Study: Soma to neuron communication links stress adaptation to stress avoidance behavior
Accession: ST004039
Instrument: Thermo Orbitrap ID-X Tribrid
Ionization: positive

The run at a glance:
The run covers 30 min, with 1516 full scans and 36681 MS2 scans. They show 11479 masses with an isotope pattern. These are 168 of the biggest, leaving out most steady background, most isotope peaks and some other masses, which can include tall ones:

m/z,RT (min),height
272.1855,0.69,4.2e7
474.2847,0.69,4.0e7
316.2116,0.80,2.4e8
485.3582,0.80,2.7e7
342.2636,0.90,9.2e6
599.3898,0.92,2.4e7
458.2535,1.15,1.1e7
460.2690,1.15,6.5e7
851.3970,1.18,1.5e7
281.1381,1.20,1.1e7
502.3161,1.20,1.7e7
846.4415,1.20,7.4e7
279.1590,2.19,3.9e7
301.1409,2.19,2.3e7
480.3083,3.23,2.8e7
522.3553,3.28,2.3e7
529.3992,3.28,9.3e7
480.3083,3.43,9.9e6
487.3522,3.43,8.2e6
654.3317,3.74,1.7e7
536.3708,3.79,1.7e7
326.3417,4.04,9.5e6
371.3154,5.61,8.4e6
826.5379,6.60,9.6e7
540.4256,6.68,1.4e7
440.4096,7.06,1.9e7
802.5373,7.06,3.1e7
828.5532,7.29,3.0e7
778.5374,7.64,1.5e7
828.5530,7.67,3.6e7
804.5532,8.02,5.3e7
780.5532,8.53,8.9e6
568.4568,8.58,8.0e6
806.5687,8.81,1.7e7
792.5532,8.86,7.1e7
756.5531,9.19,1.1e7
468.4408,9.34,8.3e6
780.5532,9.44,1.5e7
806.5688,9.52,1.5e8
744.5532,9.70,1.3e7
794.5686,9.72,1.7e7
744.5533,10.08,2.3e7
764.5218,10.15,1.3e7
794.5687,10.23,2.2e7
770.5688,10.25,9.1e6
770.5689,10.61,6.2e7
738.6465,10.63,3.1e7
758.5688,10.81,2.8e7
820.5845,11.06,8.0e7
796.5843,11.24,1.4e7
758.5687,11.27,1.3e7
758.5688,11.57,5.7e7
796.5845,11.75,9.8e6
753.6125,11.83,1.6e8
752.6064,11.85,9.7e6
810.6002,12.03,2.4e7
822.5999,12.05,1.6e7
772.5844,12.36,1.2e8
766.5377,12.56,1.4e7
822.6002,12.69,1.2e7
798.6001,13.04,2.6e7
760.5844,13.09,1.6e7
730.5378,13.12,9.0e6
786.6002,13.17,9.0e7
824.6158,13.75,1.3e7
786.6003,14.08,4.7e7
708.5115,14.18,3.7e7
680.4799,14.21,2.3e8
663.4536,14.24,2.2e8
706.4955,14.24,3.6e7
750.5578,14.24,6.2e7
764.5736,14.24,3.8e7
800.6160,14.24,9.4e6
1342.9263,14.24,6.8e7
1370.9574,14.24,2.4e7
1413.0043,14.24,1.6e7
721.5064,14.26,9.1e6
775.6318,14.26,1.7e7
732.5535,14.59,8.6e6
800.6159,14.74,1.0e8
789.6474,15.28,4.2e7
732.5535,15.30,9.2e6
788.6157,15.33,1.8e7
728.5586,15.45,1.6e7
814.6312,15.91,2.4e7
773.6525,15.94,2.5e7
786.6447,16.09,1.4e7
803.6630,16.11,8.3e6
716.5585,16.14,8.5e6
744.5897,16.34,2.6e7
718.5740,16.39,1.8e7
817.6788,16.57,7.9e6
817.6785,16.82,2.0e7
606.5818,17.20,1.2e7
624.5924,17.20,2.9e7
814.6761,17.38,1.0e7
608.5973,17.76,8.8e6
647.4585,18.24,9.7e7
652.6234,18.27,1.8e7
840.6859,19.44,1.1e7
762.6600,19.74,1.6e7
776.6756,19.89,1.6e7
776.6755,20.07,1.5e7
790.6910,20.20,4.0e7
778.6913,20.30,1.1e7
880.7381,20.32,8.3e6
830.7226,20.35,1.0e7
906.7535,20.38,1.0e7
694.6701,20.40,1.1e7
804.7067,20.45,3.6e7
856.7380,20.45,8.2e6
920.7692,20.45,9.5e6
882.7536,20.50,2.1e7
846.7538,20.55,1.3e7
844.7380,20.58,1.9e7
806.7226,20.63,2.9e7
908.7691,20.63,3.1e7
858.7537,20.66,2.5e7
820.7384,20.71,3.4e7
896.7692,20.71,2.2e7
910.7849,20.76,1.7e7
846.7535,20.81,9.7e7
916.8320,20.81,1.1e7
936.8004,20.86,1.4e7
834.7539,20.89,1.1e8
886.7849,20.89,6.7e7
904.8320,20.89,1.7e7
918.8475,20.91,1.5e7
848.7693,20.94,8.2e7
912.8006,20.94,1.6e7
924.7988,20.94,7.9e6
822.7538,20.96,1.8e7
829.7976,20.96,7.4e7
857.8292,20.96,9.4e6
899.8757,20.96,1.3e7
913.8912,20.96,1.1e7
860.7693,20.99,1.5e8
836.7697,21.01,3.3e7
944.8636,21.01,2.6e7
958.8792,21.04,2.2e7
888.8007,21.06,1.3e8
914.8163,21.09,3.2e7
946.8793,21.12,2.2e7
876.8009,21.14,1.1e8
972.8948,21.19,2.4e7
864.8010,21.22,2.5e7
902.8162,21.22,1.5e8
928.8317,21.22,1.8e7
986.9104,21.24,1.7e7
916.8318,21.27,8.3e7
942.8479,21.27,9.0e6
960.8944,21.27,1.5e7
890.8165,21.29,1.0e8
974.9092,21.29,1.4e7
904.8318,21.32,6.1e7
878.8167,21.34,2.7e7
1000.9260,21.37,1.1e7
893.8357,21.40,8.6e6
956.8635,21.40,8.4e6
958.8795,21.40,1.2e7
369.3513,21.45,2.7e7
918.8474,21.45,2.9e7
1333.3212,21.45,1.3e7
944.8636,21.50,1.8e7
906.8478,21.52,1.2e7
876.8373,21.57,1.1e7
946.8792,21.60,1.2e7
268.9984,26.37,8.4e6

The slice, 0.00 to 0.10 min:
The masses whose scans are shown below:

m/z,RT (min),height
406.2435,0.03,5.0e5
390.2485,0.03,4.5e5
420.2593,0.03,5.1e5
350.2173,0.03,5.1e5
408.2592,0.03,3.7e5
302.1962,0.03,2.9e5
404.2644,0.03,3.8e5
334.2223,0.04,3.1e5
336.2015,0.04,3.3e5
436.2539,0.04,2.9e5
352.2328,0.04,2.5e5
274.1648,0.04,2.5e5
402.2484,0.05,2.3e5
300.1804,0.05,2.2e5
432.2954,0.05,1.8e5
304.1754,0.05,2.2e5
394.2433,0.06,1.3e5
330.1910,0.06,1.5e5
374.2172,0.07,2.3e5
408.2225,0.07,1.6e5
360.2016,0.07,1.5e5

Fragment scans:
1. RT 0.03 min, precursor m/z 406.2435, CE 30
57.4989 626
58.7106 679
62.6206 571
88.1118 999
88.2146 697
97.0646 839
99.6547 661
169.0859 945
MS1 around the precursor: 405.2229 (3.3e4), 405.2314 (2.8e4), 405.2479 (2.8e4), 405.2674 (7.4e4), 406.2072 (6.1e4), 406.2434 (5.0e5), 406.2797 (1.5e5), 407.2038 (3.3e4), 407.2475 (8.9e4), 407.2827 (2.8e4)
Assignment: Best ion formula, uncertain: C19H36NO8+. This scan alone may not settle the call. Much of the strong signal is not assigned to this ion.

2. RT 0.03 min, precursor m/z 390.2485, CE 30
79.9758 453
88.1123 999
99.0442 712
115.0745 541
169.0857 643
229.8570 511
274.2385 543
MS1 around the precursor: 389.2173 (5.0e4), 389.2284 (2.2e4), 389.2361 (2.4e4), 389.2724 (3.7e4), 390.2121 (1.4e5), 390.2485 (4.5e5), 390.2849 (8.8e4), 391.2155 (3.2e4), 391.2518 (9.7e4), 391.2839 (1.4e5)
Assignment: Best ion formula, uncertain: C19H36NO7+. (p = 0.65).
Peak formulas, by exact mass: 169.0857: C9H13O3+; 115.0745: C6H11O2+; 99.0442: C5H7O2+; 88.1123: C5H14N+

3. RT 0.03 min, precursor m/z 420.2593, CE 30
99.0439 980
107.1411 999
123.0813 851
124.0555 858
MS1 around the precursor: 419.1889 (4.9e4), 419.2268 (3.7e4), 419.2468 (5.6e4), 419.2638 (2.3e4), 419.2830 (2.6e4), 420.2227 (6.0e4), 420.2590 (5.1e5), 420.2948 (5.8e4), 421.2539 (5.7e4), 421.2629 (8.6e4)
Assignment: Best ion formula, uncertain: C20H38NO8+. This scan alone may not settle the call. Much of the strong signal is not assigned to this ion.

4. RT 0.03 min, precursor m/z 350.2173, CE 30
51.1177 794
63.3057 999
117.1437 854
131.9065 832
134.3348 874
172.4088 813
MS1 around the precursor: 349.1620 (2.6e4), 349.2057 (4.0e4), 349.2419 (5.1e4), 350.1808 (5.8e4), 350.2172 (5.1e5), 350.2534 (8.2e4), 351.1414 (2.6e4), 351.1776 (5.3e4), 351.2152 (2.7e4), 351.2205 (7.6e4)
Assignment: Composition C16H32NO7+; not identified further. This scan alone may not settle the call. Much of the strong signal is not assigned to this ion.

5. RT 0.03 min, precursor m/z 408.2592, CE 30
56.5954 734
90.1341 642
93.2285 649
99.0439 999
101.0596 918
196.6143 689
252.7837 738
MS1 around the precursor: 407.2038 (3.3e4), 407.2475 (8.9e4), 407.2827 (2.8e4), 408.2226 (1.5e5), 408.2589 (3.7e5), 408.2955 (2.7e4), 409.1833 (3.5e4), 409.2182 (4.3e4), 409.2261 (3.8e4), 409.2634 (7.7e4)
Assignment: Best ion formula, uncertain: C19H38NO8+. This scan alone may not settle the call. Much of the strong signal is not assigned to this ion.

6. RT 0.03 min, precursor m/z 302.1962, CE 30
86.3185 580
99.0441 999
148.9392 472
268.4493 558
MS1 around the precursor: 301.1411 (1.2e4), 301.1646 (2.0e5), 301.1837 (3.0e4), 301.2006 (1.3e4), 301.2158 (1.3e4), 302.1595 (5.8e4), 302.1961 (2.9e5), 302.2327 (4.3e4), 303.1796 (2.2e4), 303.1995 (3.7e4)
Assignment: Best ion formula, uncertain: C15H28NO5+. This scan alone may not settle the call. Much of the strong signal is not assigned to this ion.

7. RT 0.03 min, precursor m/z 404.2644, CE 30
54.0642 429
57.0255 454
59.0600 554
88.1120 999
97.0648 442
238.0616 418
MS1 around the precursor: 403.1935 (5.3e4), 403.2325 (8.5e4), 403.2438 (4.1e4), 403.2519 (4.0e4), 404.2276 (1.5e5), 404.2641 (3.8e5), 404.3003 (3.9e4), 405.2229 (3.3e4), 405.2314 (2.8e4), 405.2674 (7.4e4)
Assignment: Best ion formula, uncertain: C20H38NO7+. This scan alone may not settle the call. Much of the strong signal is not assigned to this ion.

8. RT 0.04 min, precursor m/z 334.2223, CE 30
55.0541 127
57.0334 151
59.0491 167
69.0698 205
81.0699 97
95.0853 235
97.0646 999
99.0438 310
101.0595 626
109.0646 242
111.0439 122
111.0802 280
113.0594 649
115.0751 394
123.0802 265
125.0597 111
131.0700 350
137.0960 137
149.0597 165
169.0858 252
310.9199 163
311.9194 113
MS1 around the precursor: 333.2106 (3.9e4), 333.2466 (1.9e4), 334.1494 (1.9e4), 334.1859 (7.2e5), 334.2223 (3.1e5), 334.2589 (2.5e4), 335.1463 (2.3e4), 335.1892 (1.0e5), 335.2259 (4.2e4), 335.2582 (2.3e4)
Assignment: C16H32NO6+; most likely C16H28O6 as [M+NH4]+. No structure assigned. (p = 0.94).
Peak formulas, by exact mass: 169.0858: C9H13O3+; 149.0597: C9H9O2+; 137.0960: C9H13O+; 131.0700: C6H11O3+; 125.0597: C7H9O2+; 123.0802: C8H11O+; 115.0751: C6H11O2+; 113.0594: C6H9O2+; 111.0802: C7H11O+; 111.0439: C6H7O2+; 109.0646: C7H9O+; 101.0595: C5H9O2+; 99.0438: C5H7O2+; 97.0646: C6H9O+; 95.0853: C7H11+; 81.0699: C6H9+; 69.0698: C5H9+; 59.0491: C3H7O+; 57.0334: C3H5O+; 55.0541: C4H7+

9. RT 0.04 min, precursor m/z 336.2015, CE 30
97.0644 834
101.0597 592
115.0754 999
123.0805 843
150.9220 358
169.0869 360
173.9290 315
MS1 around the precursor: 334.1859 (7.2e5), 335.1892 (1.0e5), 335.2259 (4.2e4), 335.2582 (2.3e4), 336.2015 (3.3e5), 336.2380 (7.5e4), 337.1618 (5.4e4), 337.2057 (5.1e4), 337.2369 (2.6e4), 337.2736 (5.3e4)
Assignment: C15H30NO7+; most likely C15H26O7 as [M+NH4]+. No structure assigned. (p = 0.74).
Peak formulas, by exact mass: 123.0805: C8H11O+; 115.0754: C6H11O2+; 101.0597: C5H9O2+; 97.0644: C6H9O+

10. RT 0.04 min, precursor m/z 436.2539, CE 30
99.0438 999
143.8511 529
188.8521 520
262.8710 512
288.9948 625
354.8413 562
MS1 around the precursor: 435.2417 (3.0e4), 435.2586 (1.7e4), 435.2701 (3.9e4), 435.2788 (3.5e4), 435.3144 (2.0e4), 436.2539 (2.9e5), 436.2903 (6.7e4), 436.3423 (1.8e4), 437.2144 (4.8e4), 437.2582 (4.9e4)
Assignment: Best ion formula, uncertain: C20H38NO9+. This scan alone may not settle the call. Much of the strong signal is not assigned to this ion.

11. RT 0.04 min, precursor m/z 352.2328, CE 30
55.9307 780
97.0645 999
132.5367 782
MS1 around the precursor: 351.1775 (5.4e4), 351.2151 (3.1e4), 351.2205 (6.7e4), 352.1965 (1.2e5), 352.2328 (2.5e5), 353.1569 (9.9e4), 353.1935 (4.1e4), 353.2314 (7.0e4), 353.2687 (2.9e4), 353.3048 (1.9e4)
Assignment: Composition C16H34NO7+; not identified further. This ion alone may not settle the call. Much of the strong signal is not assigned to this ion.

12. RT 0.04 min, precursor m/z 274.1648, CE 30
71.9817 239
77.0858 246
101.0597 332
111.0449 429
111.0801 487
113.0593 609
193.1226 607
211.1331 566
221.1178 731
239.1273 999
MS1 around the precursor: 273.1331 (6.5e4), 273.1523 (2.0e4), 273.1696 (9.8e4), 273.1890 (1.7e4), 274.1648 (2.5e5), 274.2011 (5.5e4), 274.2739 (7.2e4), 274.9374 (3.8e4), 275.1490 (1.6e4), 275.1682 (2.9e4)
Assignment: C13H24NO5+; most likely C13H20O5 as [M+NH4]+. No structure assigned. (p = 0.95).
Peak formulas, by exact mass: 239.1273: C13H19O4+ (loss of H2O + NH3); 221.1178: C13H17O3+ (loss of 2 H2O + NH3); 211.1331: C12H19O3+ (loss of CH5NO2); 193.1226: C12H17O2+; 113.0593: C6H9O2+; 111.0801: C7H11O+; 101.0597: C5H9O2+
Chance of each structure for C13H20O5 [M+NH4]+: CC1CC(C)(C2OC(=O)C(C)C(O)C2C)OC1=O: 0.19; CC(=O)C1(C)CC2(O)CC(C)(C(C)=O)OC2(C)O1: 0.08; none of these: 0.73

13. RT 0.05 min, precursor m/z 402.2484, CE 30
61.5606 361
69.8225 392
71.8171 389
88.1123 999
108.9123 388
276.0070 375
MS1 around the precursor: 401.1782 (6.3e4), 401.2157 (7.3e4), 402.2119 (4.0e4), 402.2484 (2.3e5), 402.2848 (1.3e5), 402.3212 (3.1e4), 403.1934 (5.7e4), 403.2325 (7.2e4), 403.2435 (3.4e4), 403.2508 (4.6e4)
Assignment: Best ion formula, uncertain: C20H36NO7+. This ion alone may not settle the call. Much of the strong signal is not assigned to this ion. The spectrum may be mixed.

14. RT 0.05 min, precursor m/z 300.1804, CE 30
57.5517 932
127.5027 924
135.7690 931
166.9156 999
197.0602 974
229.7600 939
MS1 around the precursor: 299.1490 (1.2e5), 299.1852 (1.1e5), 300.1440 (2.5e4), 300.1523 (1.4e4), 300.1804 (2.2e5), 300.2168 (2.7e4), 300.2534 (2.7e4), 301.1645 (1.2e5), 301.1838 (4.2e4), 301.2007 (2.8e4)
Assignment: Best ion formula, uncertain: C15H26NO5+. This scan alone may not settle the call. Much of the strong signal is not assigned to this ion.

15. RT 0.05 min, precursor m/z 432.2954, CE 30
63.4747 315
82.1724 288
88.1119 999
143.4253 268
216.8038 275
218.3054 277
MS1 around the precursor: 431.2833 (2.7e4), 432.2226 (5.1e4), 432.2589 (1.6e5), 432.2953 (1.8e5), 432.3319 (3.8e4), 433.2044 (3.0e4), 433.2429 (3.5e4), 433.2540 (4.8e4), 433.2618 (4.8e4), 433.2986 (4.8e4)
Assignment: Best ion formula, uncertain: C22H42NO7+. This scan alone may not settle the call. Much of the strong signal is not assigned to this ion. The spectrum may be mixed.

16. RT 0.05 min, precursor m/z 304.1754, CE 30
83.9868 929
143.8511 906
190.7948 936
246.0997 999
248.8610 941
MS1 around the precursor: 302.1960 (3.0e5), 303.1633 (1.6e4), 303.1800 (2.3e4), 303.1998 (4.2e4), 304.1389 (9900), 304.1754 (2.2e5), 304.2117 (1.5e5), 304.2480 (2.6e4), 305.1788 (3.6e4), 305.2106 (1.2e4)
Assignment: Best ion formula, uncertain: C14H26NO6+. This scan alone may not settle the call. Much of the strong signal is not assigned to this ion.

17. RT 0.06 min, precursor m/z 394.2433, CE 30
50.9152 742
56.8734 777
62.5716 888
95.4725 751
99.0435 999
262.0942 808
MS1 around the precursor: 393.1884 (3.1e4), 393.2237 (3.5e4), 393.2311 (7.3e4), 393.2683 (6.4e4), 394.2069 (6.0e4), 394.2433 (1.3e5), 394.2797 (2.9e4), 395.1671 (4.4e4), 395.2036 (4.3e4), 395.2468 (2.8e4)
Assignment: Best ion formula, uncertain: C18H36NO8+. This ion alone may not settle the call. Much of the strong signal is not assigned to this ion.

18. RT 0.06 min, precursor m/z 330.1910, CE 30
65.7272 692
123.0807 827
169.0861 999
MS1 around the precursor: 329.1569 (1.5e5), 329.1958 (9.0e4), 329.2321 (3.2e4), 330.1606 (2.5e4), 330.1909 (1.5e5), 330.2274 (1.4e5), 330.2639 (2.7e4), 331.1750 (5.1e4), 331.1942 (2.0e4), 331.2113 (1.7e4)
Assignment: Best ion formula, uncertain: C16H28NO6+. (p = 0.83) The spectrum may be mixed.
Peak formulas, by exact mass: 169.0861: C9H13O3+; 123.0807: C8H11O+

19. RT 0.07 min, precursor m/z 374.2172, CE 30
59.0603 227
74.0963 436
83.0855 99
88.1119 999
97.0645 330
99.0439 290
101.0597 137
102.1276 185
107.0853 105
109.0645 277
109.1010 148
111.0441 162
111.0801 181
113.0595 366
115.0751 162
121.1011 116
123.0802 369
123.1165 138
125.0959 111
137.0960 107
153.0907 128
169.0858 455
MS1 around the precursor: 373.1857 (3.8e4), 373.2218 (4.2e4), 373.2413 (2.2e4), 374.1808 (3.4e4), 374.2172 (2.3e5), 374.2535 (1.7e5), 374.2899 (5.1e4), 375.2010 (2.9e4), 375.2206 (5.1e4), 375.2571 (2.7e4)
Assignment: Composition C18H32NO7+; not identified further. (p = 0.93).
Peak formulas, by exact mass: 169.0858: C9H13O3+; 153.0907: C9H13O2+; 137.0960: C9H13O+; 125.0959: C8H13O+; 123.1165: C9H15+; 123.0802: C8H11O+; 121.1011: C9H13+; 115.0751: C6H11O2+; 113.0595: C6H9O2+; 111.0801: C7H11O+; 111.0441: C6H7O2+; 109.1010: C8H13+; 109.0645: C7H9O+; 107.0853: C8H11+; 101.0597: C5H9O2+; 99.0439: C5H7O2+; 97.0645: C6H9O+; 83.0855: C6H11+

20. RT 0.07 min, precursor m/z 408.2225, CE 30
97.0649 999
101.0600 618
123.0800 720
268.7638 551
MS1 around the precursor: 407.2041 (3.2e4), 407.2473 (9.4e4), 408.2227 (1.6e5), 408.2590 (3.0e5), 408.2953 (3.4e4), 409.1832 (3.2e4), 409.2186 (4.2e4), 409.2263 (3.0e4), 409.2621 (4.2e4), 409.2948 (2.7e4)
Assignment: Best ion formula, uncertain: C18H34NO9+. This ion alone may not settle the call. (p = 0.70) The spectrum may be mixed.
Peak formulas, by exact mass: 123.0800: C8H11O+; 101.0600: C5H9O2+; 97.0649: C6H9O+

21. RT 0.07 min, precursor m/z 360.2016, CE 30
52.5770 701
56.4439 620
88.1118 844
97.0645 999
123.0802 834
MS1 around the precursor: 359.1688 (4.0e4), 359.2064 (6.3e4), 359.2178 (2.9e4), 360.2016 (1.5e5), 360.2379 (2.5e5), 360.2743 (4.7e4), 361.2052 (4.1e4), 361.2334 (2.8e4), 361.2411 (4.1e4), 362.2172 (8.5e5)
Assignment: Best ion formula, uncertain: C17H30NO7+. This scan alone may not settle the call. (p = 0.72) The spectrum may be mixed.
Peak formulas, by exact mass: 123.0802: C8H11O+; 97.0645: C6H9O+; 88.1118: C5H14N+

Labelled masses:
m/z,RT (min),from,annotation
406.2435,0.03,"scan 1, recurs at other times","tentatively C19H36NO8+ (the spectrum may be mixed) (perhaps background, or a peak's tail)"
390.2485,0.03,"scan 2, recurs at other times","tentatively C19H36NO7+ (perhaps background, or a peak's tail)"
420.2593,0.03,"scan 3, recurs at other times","tentatively C20H38NO8+ (the spectrum may be mixed) (perhaps background, or a peak's tail)"
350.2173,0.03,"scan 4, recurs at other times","probably C16H32NO7+ (the spectrum may be mixed) (perhaps background, or a peak's tail)"
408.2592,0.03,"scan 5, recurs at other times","tentatively C19H38NO8+ (the spectrum may be mixed) (perhaps background, or a peak's tail)"
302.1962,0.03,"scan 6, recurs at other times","tentatively C15H28NO5+ (the spectrum may be mixed) (perhaps background, or a peak's tail)"
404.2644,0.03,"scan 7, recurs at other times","tentatively C20H38NO7+ (the spectrum may be mixed) (perhaps background, or a peak's tail)"
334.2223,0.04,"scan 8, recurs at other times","probably C16H28O6 [M+NH4]+ (perhaps background, or a peak's tail)"
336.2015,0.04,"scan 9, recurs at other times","probably C15H26O7 [M+NH4]+ (perhaps background, or a peak's tail)"
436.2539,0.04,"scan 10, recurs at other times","tentatively C20H38NO9+ (the spectrum may be mixed) (perhaps background, or a peak's tail)"
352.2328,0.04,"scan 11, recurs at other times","probably C16H34NO7+ (the spectrum may be mixed) (perhaps background, or a peak's tail)"
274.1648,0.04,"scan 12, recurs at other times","probably C13H20O5 [M+NH4]+ (perhaps background, or a peak's tail)"
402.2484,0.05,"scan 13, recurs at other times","tentatively C20H36NO7+ (the spectrum may be mixed) (perhaps background, or a peak's tail)"
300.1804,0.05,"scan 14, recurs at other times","tentatively C15H26NO5+ (the spectrum may be mixed) (perhaps background, or a peak's tail)"
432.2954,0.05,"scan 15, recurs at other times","tentatively C22H42NO7+ (the spectrum may be mixed) (perhaps background, or a peak's tail)"
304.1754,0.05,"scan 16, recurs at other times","tentatively C14H26NO6+ (the spectrum may be mixed) (perhaps background, or a peak's tail)"
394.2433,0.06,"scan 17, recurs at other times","tentatively C18H36NO8+ (the spectrum may be mixed) (perhaps background, or a peak's tail)"
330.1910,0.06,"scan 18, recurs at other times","tentatively C16H28NO6+ (the spectrum may be mixed) (perhaps background, or a peak's tail)"
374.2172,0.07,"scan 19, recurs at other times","C18H32NO7+ (perhaps background, or a peak's tail)"
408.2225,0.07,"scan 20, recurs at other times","tentatively C18H34NO9+ (the spectrum may be mixed) (perhaps background, or a peak's tail)"
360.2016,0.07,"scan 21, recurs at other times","tentatively C17H30NO7+ (the spectrum may be mixed) (perhaps background, or a peak's tail)"